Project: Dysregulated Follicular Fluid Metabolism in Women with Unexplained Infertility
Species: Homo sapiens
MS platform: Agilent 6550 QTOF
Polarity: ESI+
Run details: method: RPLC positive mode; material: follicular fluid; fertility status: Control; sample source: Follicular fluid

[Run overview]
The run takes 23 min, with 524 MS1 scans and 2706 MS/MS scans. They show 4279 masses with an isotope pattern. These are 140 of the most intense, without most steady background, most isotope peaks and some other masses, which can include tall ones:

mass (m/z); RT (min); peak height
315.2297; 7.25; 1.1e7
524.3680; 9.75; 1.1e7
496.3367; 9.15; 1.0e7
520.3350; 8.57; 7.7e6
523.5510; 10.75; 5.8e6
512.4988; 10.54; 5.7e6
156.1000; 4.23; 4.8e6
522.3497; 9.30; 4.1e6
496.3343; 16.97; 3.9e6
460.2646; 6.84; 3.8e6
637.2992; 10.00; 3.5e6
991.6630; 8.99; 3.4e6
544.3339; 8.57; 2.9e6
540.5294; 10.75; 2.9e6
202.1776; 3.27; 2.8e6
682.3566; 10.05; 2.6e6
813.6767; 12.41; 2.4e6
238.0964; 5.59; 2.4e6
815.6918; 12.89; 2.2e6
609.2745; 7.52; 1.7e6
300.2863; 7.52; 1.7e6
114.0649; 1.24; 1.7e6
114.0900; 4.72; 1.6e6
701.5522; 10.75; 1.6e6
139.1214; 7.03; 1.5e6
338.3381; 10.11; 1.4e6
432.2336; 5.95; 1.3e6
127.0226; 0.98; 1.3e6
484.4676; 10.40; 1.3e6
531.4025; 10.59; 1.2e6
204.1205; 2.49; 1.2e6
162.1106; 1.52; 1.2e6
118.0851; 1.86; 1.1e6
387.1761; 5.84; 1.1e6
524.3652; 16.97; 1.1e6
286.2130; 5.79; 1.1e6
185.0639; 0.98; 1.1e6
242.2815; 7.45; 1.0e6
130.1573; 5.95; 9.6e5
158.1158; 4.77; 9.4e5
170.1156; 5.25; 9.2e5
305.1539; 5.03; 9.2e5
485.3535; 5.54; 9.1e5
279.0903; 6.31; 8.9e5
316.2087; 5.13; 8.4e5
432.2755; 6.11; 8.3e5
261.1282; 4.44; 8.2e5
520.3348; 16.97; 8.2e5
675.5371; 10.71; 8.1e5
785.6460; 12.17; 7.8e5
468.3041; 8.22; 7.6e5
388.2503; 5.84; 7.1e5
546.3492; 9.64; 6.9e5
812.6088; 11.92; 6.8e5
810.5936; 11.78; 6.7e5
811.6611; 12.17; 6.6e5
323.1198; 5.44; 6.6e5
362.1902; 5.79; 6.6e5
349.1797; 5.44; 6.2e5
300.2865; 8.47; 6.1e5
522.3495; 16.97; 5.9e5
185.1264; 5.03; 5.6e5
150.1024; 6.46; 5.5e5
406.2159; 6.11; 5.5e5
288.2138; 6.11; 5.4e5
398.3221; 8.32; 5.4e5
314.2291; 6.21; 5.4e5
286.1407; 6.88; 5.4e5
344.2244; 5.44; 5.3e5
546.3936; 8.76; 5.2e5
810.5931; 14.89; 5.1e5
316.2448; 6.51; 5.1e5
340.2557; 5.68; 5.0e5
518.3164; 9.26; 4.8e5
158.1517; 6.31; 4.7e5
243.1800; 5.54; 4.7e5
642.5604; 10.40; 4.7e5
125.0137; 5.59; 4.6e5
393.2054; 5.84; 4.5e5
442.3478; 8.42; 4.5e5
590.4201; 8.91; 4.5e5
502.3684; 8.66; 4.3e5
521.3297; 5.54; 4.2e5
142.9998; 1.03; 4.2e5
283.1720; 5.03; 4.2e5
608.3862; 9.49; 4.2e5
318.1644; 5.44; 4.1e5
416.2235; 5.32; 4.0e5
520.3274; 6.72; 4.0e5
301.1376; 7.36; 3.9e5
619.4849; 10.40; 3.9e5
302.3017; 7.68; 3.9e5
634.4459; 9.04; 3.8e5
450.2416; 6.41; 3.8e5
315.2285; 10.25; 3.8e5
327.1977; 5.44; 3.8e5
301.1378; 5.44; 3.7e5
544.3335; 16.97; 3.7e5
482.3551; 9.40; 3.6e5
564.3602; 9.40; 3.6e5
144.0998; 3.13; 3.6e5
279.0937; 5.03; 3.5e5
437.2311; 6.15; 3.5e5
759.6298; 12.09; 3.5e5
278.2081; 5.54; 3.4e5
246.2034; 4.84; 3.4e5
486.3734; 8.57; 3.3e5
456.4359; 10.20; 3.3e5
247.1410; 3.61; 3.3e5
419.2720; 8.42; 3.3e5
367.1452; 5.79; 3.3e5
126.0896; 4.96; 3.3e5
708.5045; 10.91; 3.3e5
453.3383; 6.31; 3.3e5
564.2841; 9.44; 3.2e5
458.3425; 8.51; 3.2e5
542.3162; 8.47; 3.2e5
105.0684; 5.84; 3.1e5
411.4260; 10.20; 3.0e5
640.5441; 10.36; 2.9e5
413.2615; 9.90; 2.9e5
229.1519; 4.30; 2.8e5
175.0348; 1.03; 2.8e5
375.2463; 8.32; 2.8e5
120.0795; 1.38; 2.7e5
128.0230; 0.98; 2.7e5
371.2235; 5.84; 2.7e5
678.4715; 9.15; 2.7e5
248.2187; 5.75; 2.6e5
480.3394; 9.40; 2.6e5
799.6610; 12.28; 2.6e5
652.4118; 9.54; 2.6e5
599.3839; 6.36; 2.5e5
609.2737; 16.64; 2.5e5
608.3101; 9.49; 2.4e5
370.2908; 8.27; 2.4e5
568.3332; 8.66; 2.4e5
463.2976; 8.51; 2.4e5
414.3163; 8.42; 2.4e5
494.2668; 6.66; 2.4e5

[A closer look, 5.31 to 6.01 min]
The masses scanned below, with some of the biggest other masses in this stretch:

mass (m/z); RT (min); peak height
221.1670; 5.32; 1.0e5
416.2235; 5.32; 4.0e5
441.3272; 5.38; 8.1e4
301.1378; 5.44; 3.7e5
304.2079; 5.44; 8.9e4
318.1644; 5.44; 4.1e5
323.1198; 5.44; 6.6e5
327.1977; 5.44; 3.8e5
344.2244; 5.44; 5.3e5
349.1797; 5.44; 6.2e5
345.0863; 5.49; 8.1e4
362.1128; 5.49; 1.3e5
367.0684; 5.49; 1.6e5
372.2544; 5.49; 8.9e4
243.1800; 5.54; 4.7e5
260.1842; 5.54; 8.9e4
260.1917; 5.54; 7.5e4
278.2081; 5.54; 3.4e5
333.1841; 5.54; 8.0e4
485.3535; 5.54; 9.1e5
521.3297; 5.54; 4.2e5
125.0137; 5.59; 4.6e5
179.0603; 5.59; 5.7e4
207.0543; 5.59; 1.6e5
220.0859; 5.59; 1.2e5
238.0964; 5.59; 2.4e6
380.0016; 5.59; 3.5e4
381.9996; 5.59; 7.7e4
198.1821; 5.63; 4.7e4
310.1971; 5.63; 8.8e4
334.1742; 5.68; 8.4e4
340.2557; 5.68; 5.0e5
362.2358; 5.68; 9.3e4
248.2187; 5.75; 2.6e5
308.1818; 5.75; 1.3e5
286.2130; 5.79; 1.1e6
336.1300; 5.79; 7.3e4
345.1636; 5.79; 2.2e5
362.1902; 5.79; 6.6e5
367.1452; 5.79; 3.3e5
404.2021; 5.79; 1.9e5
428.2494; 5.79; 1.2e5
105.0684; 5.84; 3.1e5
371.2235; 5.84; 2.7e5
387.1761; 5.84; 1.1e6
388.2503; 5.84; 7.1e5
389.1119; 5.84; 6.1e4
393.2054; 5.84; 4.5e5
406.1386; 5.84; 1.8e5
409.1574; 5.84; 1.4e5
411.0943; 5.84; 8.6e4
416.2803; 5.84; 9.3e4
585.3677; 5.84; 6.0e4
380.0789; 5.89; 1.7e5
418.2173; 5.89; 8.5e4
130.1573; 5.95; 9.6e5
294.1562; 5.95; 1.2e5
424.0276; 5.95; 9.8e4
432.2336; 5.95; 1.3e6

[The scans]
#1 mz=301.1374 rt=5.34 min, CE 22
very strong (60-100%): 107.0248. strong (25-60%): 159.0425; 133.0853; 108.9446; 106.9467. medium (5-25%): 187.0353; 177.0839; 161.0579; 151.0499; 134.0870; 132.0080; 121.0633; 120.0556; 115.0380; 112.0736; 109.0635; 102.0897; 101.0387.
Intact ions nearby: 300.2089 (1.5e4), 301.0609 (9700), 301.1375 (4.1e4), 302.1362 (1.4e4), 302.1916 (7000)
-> Fragments with one fitting formula: 133.0853 C6H13O3+, 115.0380 C5H7O3+, 101.0387 C8H5+. Commonly read as 133.0853 (polyethylene glycol unit), though other structures fit.

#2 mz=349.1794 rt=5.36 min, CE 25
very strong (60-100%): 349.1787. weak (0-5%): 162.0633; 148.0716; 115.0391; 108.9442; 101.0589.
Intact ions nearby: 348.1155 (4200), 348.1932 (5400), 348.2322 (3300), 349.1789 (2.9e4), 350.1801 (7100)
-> Tentative composition C14H30NaO8+. Another ion of the same compound would help confirm this.

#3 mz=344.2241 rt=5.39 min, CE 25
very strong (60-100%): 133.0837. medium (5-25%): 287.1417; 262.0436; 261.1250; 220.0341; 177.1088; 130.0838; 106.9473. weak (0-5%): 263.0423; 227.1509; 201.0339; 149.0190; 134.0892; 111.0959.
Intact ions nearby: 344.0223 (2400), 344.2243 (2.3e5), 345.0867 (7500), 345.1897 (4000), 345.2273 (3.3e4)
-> Elutes with scan 2, and together they fit one molecule, C14H30O8, as [M+Na]+ there and [M+NH4]+ here. The ion is then C14H34NO8+.

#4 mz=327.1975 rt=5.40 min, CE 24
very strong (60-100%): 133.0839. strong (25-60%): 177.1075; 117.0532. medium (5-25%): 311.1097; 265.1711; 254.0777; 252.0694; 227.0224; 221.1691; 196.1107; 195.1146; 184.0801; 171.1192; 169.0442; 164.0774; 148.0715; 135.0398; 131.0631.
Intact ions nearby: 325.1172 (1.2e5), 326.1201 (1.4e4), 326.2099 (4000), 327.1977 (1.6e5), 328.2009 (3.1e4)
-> Elutes with scan 2, and together they fit one molecule, C14H30O8, as [M+Na]+ there and [M+H]+ here. [M+H]+ of C14H30O8; best candidate, uncertain: heptaethylene glycol, OCCOCCOCCOCCOCCOCCOCCO.

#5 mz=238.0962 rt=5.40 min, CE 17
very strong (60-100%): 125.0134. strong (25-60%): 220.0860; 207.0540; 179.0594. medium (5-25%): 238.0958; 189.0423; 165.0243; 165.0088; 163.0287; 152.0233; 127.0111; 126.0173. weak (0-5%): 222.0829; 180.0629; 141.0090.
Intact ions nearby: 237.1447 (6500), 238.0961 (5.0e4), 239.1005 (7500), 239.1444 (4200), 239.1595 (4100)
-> Likely Ketamine, CNC1(c2ccccc2Cl)CCCCC1=O (C13H16ClNO, [M+H]+). Estimated probability 0.89. Class: Benzene and substituted derivatives. This scan alone may not settle the call.
Possible structures for C13H16ClNO [M+H]+ (probability): Ketamine, CNC1(c2ccccc2Cl)CCCCC1=O 89%; none of these 11%
Peaks: m/z 125.0134 C7H6Cl+ chlorobenzyl; m/z 141.0090 C7H6ClO+ (C6H11N lost); m/z 163.0287 C10H8Cl+ (C3H9NO lost); m/z 165.0088 C9H6ClO+ (C4H11N lost); m/z 220.0860 C13H15ClN+ (H2O lost); m/z 238.0958 C13H17ClNO+ (precursor)

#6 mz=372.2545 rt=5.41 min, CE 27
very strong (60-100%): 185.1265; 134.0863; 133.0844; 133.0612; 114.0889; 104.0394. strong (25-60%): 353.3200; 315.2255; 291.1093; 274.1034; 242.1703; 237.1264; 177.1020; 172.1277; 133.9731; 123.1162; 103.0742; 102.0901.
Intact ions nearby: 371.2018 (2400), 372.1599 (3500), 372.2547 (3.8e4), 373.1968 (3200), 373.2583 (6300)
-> Fragments with one fitting formula: 123.1162 C9H15+.

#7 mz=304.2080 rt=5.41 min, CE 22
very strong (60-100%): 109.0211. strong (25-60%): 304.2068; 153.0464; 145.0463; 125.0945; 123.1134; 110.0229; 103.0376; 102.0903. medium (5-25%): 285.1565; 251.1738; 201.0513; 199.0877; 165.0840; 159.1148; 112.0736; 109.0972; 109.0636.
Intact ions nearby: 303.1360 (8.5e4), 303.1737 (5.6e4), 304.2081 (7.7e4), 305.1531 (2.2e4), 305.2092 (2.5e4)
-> Tentative composition C15H30NO5+. This scan alone may not settle the call.

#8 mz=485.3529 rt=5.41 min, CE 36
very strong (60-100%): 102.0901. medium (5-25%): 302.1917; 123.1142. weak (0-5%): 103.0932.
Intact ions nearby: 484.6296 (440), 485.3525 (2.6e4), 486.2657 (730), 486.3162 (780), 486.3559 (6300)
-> Ion C26H49N2O6+, likely [M+H]+ of C26H48N2O6; structure open. Estimated probability 0.98.
Possible structures for C26H48N2O6 [M+H]+ (probability): CC1(C)CC(OC(=O)CCC(=O)OC2CC(C)(C)N(CCO)C(C)(C)C2)CC(C)(C)N1CCO 60%; CCON1C(C)(C)CC(OC(=O)CCC(=O)OC2CC(C)(C)N(OCC)C(C)(C)C2)CC1(C)C 4%; none of these 36%
Peaks: m/z 102.0901 C5H12NO+

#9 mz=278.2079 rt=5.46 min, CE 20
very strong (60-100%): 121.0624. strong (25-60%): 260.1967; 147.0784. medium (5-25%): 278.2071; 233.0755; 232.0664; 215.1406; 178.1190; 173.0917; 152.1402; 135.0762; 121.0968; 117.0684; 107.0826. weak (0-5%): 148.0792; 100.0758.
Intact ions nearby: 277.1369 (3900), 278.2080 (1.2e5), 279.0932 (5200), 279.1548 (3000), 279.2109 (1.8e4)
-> Mass differences fit H2O to 260.1967.

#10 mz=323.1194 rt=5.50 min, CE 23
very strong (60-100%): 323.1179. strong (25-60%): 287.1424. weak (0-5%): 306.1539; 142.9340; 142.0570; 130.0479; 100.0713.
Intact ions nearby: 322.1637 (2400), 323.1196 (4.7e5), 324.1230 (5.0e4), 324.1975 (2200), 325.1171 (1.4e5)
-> Mass differences fit HCl to 287.1424. Fragments with one fitting formula: 130.0479 C5H8NO3+.

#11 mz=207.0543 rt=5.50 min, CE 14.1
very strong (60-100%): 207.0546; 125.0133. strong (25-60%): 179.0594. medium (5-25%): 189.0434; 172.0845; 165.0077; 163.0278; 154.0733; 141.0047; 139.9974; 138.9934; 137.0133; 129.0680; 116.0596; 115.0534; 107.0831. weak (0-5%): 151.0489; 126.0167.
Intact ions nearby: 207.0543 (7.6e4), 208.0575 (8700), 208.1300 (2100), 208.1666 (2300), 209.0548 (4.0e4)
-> Ion formula C12H12ClO+; adduct and structure open. May be an in-source fragment. Estimated probability 0.98.
Peaks: m/z 115.0534 C9H7+ (C3H5ClO lost); m/z 125.0133 C7H6Cl+ (C5H6O lost); m/z 129.0680 C10H9+ (C2H3ClO lost); m/z 137.0133 C8H6Cl+ (C4H6O lost); m/z 138.9934 C7H4ClO+ (C5H8 lost); m/z 207.0546 C12H12ClO+ (precursor)

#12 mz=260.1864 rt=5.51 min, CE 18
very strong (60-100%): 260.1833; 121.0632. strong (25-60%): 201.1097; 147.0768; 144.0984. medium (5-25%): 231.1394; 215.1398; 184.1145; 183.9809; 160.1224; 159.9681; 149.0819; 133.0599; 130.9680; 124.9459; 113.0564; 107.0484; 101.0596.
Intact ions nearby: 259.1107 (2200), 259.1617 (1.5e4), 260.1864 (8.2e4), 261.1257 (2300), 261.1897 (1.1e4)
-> Fragments with one fitting formula: 101.0596 C5H9O2+.

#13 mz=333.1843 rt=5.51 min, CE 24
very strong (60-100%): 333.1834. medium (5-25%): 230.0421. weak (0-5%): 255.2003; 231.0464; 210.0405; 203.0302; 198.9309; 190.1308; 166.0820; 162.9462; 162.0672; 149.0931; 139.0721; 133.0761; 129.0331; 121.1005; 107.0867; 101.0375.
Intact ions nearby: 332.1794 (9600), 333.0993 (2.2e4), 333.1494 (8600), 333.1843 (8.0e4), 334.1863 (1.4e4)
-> Fragments with one fitting formula: 121.1005 C9H13+, 101.0375 C8H5+.

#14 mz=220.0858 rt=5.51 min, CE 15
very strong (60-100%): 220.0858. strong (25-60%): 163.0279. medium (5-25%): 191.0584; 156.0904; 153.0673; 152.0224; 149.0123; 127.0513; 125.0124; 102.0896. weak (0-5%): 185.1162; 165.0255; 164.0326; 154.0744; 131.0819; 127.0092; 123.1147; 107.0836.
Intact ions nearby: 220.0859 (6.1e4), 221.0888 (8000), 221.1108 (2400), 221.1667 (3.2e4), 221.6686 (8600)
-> Elutes with scan 5, and together they fit one molecule, C13H16ClNO, as [M+H]+ there and [M+H-H2O]+ here. That would make the ion C13H15ClN+.

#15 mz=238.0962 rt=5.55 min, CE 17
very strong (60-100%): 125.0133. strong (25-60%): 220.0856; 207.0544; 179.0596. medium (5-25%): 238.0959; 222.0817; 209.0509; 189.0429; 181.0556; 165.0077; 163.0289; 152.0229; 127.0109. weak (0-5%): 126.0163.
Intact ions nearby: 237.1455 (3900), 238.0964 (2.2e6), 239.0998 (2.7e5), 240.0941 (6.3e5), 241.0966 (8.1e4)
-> Ion formula C13H17ClNO+; adduct and structure open. This scan alone may not settle the call. Estimated probability 0.98.
Peaks: m/z 125.0133 C7H6Cl+; m/z 163.0289 C10H8Cl+ (C3H9NO lost); m/z 207.0544 C12H12ClO+ (CH5N lost); m/z 238.0959 C13H17ClNO+ (precursor)

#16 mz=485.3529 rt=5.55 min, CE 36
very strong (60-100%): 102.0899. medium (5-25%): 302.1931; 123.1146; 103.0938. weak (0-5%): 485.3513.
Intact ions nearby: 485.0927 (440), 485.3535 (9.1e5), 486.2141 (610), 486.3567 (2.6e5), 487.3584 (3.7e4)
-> Ion C26H49N2O6+, likely [M+H]+ of C26H48N2O6; structure open. Estimated probability 0.97.
Possible structures for C26H48N2O6 [M+H]+ (probability): CC1(C)CC(OC(=O)CCC(=O)OC2CC(C)(C)N(CCO)C(C)(C)C2)CC(C)(C)N1CCO 59%; CCON1C(C)(C)CC(OC(=O)CCC(=O)OC2CC(C)(C)N(OCC)C(C)(C)C2)CC1(C)C 4%; none of these 37%
Peaks: m/z 102.0899 C5H12NO+; m/z 302.1931 C15H28NO5+; m/z 485.3513 C26H49N2O6+ (precursor)

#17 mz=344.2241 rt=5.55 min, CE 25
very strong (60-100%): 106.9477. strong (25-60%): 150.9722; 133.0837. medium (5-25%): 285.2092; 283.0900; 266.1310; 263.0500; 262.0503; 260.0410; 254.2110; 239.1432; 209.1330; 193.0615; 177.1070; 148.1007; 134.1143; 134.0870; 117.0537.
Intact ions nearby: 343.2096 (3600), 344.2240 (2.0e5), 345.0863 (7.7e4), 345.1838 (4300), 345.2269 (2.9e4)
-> Comes out with scan 4, and the two masses fit one molecule, C14H30O8, as [M+H]+ there and [M+NH4]+ here. The ion is then C14H34NO8+.

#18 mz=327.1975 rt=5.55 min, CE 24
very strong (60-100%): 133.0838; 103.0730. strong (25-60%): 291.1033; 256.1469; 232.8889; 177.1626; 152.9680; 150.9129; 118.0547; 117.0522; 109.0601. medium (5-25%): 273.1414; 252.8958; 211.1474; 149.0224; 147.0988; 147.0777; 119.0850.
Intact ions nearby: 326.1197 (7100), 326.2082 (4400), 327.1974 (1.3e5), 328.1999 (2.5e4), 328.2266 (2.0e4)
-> Elutes with scan 2, and together they fit one molecule, C14H30O8, as [M+Na]+ there and [M+H]+ here. Going by this scan only: Fragments with one fitting formula: 119.0850 C9H11+.

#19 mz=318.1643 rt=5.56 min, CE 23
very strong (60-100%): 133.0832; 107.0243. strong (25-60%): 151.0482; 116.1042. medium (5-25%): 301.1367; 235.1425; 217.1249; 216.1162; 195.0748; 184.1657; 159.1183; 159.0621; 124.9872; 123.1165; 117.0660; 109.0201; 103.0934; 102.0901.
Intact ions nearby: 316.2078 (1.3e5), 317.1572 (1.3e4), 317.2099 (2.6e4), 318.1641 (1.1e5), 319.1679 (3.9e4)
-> Mass differences fit NH3 to 301.1367. Fragments with one fitting formula: 123.1165 C9H15+.

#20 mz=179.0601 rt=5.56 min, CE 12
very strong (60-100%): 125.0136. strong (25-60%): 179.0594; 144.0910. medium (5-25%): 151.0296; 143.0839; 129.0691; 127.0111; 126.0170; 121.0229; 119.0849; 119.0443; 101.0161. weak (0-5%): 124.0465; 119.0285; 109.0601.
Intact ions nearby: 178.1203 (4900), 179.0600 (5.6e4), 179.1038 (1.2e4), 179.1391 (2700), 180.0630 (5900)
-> Ion formula C11H12Cl+; adduct and structure open. May be an in-source fragment. Estimated probability 0.98.
Peaks: m/z 119.0849 C9H11+ (C2HCl lost); m/z 125.0136 C7H6Cl+ (C4H6 lost); m/z 129.0691 C10H9+ (CH3Cl lost); m/z 143.0839 C11H11+ (HCl lost); m/z 151.0296 C9H8Cl+ (C2H4 lost); m/z 179.0594 C11H12Cl+ (precursor)

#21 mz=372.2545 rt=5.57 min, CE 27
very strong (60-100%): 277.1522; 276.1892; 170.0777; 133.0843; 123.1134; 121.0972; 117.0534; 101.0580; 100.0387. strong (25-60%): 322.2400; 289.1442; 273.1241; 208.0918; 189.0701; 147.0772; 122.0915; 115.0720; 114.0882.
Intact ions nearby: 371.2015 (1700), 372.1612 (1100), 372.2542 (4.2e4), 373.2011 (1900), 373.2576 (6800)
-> Fragments with one fitting formula: 117.0534 C5H9O3+, 100.0387 C4H6NO2+.

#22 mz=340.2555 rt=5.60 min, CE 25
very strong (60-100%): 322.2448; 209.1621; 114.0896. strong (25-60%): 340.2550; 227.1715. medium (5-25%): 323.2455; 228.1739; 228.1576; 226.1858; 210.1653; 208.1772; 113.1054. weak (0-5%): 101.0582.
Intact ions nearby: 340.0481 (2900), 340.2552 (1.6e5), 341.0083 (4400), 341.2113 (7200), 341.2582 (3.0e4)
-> Ion C18H34N3O3+, likely [M+H]+ of C18H33N3O3; structure open. Estimated probability 0.89. Class: Lactams.
Possible structures for C18H33N3O3 [M+H]+ (probability): O=C1CCCCCNC(=O)CCCCCNC(=O)CCCCCN1 56%; none of these 44%
Peaks: m/z 101.0582 C5H9O2+; m/z 113.1054 C6H13N2+; m/z 114.0896 C6H12NO+; m/z 209.1621 C12H21N2O+; m/z 228.1576 C12H22NO3+; m/z 322.2448 C18H32N3O2+ (H2O lost); m/z 340.2550 C18H34N3O3+ (precursor)

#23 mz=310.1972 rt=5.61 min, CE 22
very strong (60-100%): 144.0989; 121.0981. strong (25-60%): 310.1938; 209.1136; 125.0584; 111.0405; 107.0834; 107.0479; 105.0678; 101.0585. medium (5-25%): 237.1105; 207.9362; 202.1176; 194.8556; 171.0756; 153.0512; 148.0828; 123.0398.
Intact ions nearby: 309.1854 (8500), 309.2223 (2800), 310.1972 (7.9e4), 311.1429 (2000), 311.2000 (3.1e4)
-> Tentative composition C17H28NO4+. This scan alone may not settle the call. Much of the strong signal is not assigned to this ion.

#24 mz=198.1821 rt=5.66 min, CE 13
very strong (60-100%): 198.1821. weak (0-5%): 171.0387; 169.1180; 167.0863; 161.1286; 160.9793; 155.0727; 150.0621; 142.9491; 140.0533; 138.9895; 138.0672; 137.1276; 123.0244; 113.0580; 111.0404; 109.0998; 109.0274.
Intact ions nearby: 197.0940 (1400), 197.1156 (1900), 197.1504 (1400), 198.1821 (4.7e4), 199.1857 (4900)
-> Fragments with one fitting formula: 109.0998 C8H13+.

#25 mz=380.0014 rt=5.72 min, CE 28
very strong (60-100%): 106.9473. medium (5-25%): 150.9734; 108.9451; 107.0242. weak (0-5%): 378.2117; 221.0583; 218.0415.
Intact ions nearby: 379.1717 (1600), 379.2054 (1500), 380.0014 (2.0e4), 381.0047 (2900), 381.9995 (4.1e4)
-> Ranked ion formulas (unconfirmed): C17H16BrClNO2+, score 0.66; C15H12BrFN3O3+, score 0.14. Top candidate: [M+H]+ of C17H15BrClNO2. Assuming C17H16BrClNO2+: assigned ions: 150.9734 C4H8BrO+, 107.0242 C4H8ClO+, 106.9473 C2H4Br+.

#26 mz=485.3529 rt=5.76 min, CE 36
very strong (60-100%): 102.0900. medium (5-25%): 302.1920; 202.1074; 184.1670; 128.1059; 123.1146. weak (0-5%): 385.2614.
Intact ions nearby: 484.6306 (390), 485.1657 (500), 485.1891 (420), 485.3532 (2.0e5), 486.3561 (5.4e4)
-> Ion C26H49N2O6+, likely [M+H]+ of C26H48N2O6; structure open. Estimated probability 0.95. Class: Piperidines.
Possible structures for C26H48N2O6 [M+H]+ (probability): CC1(C)CC(OC(=O)CCC(=O)OC2CC(C)(C)N(CCO)C(C)(C)C2)CC(C)(C)N1CCO 58%; CCON1C(C)(C)CC(OC(=O)CCC(=O)OC2CC(C)(C)N(OCC)C(C)(C)C2)CC1(C)C 4%; none of these 38%
Peaks: m/z 102.0900 C5H12NO+; m/z 128.1059 C7H14NO+; m/z 184.1670 C11H22NO+; m/z 302.1920 C15H28NO5+

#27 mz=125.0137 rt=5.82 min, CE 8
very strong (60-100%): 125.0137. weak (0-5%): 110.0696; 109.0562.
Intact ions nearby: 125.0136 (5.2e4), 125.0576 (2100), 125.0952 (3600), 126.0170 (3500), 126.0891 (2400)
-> This mass peaks at the same time as that of scan 5, which has this ion among its fragments, so it may be a piece formed before the scan. From this scan alone: Ion formula C7H6Cl+; adduct and structure open. May be an in-source fragment.

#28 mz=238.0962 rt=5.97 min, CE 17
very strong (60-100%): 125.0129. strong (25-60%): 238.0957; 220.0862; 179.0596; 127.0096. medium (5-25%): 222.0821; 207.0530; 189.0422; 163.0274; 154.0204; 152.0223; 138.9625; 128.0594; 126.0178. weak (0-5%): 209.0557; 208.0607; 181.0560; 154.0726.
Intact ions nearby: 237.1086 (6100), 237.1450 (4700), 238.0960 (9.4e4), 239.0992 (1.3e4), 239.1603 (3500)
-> Ion formula C13H17ClNO+; adduct and structure open. This scan alone may not settle the call. Much of the strong signal is not assigned to this ion.

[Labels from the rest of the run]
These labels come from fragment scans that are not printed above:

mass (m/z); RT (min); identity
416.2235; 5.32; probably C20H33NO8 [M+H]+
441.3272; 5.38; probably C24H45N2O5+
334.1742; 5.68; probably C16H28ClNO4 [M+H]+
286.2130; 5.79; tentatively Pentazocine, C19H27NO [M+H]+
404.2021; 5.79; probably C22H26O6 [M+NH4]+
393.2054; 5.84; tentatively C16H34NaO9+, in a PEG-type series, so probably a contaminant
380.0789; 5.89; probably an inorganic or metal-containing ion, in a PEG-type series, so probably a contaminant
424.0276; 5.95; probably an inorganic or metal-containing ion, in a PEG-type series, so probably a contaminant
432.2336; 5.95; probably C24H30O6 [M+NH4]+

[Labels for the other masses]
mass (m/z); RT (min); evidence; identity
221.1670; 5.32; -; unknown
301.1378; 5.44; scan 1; unknown
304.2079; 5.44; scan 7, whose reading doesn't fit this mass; unknown
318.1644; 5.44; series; likely a PEG-type polymer or detergent, one of a series 44.026 Da apart in neutral mass
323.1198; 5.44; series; likely a PEG-type polymer or detergent, one of a series 44.026 Da apart in neutral mass
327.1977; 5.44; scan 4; tentatively heptaethylene glycol, C14H30O8 [M+H]+, usually a lab contaminant
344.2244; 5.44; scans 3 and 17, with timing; probably [M+NH4]+ of the molecule that gives 327.1977 (tentatively heptaethylene glycol), usually a lab contaminant
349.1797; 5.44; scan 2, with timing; probably [M+Na]+ of the molecule that gives 327.1977 (tentatively heptaethylene glycol), usually a lab contaminant
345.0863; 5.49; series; likely a PEG-type polymer or detergent, one of a series 44.026 Da apart in neutral mass
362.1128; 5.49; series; likely a PEG-type polymer or detergent, one of a series 44.026 Da apart in neutral mass
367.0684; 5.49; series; likely a PEG-type polymer or detergent, one of a series 44.026 Da apart in neutral mass
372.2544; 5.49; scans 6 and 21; unknown
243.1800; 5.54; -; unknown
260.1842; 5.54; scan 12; unknown
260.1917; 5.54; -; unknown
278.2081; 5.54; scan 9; unknown
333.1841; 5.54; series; likely a PEG-type polymer or detergent, one of a series 44.026 Da apart in neutral mass
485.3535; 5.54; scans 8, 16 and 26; probably C26H48N2O6 [M+H]+
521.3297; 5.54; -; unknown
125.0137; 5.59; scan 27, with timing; C7H6Cl+, probably an in-source fragment of the molecule that gives 238.0964 (likely Ketamine)
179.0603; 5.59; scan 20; probably C11H12Cl+
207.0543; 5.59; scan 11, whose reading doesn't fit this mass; unknown
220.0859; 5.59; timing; probably [M+H-H2O]+ of the molecule that gives 238.0964 (likely Ketamine)
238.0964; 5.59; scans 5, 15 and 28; likely Ketamine, C13H16ClNO [M+H]+
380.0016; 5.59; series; likely a PEG-type polymer or detergent, one of a series 44.026 Da apart in neutral mass
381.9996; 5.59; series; likely a PEG-type polymer or detergent, one of a series 44.026 Da apart in neutral mass
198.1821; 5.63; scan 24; unknown
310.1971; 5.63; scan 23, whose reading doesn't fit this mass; unknown
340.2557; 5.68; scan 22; probably C18H33N3O3 [M+H]+
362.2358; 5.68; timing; probably [M+Na]+ of the molecule that gives 340.2557 (C18H33N3O3)
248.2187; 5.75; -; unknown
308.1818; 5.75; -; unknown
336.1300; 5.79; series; likely a PEG-type polymer or detergent, one of a series 44.026 Da apart in neutral mass
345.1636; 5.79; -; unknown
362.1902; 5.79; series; likely a PEG-type polymer or detergent, one of a series 44.026 Da apart in neutral mass
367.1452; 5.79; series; likely a PEG-type polymer or detergent, one of a series 44.026 Da apart in neutral mass
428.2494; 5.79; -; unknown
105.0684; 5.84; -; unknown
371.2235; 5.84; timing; probably [M+H]+ of the molecule that gives 393.2054 (tentatively C16H34O9), in a PEG-type series, so probably a contaminant
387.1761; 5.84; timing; probably [M+H]+ of the molecule that gives 404.2021 (C22H26O6)
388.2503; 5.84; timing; probably [M+NH4]+ of the molecule that gives 393.2054 (tentatively C16H34O9), in a PEG-type series, so probably a contaminant
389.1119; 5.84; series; likely a PEG-type polymer or detergent, one of a series 44.026 Da apart in neutral mass
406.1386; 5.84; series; likely a PEG-type polymer or detergent, one of a series 44.026 Da apart in neutral mass
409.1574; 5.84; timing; probably [M+Na]+ of the molecule that gives 404.2021 (C22H26O6)
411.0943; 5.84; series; likely a PEG-type polymer or detergent, one of a series 44.026 Da apart in neutral mass
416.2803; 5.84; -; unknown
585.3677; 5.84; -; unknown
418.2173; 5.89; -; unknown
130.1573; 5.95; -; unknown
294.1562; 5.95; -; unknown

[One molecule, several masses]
- At 5.44 min, 3 masses probably come from one molecule, tentatively heptaethylene glycol (C14H30O8), usually a lab contaminant: 327.1977 [M+H]+, 349.1797 [M+Na]+ and 344.2244 [M+NH4]+.
- At 5.59 min, 3 masses probably come from one molecule, likely Ketamine (C13H16ClNO): 238.0964 [M+H]+, 220.0859 [M+H-H2O]+ and 125.0137 fragment.
- At 5.68 min, 2 masses probably come from one molecule, C18H33N3O3: 340.2557 [M+H]+ and 362.2358 [M+Na]+.
- At 5.79 min, 3 masses probably come from one molecule, C22H26O6: 404.2021 [M+NH4]+, 387.1761 [M+H]+ and 409.1574 [M+Na]+.
- At 5.84 min, 3 masses probably come from one molecule, C16H34O9, in a PEG-type series, so probably a contaminant: 393.2054 [M+Na]+, 371.2235 [M+H]+ and 388.2503 [M+NH4]+.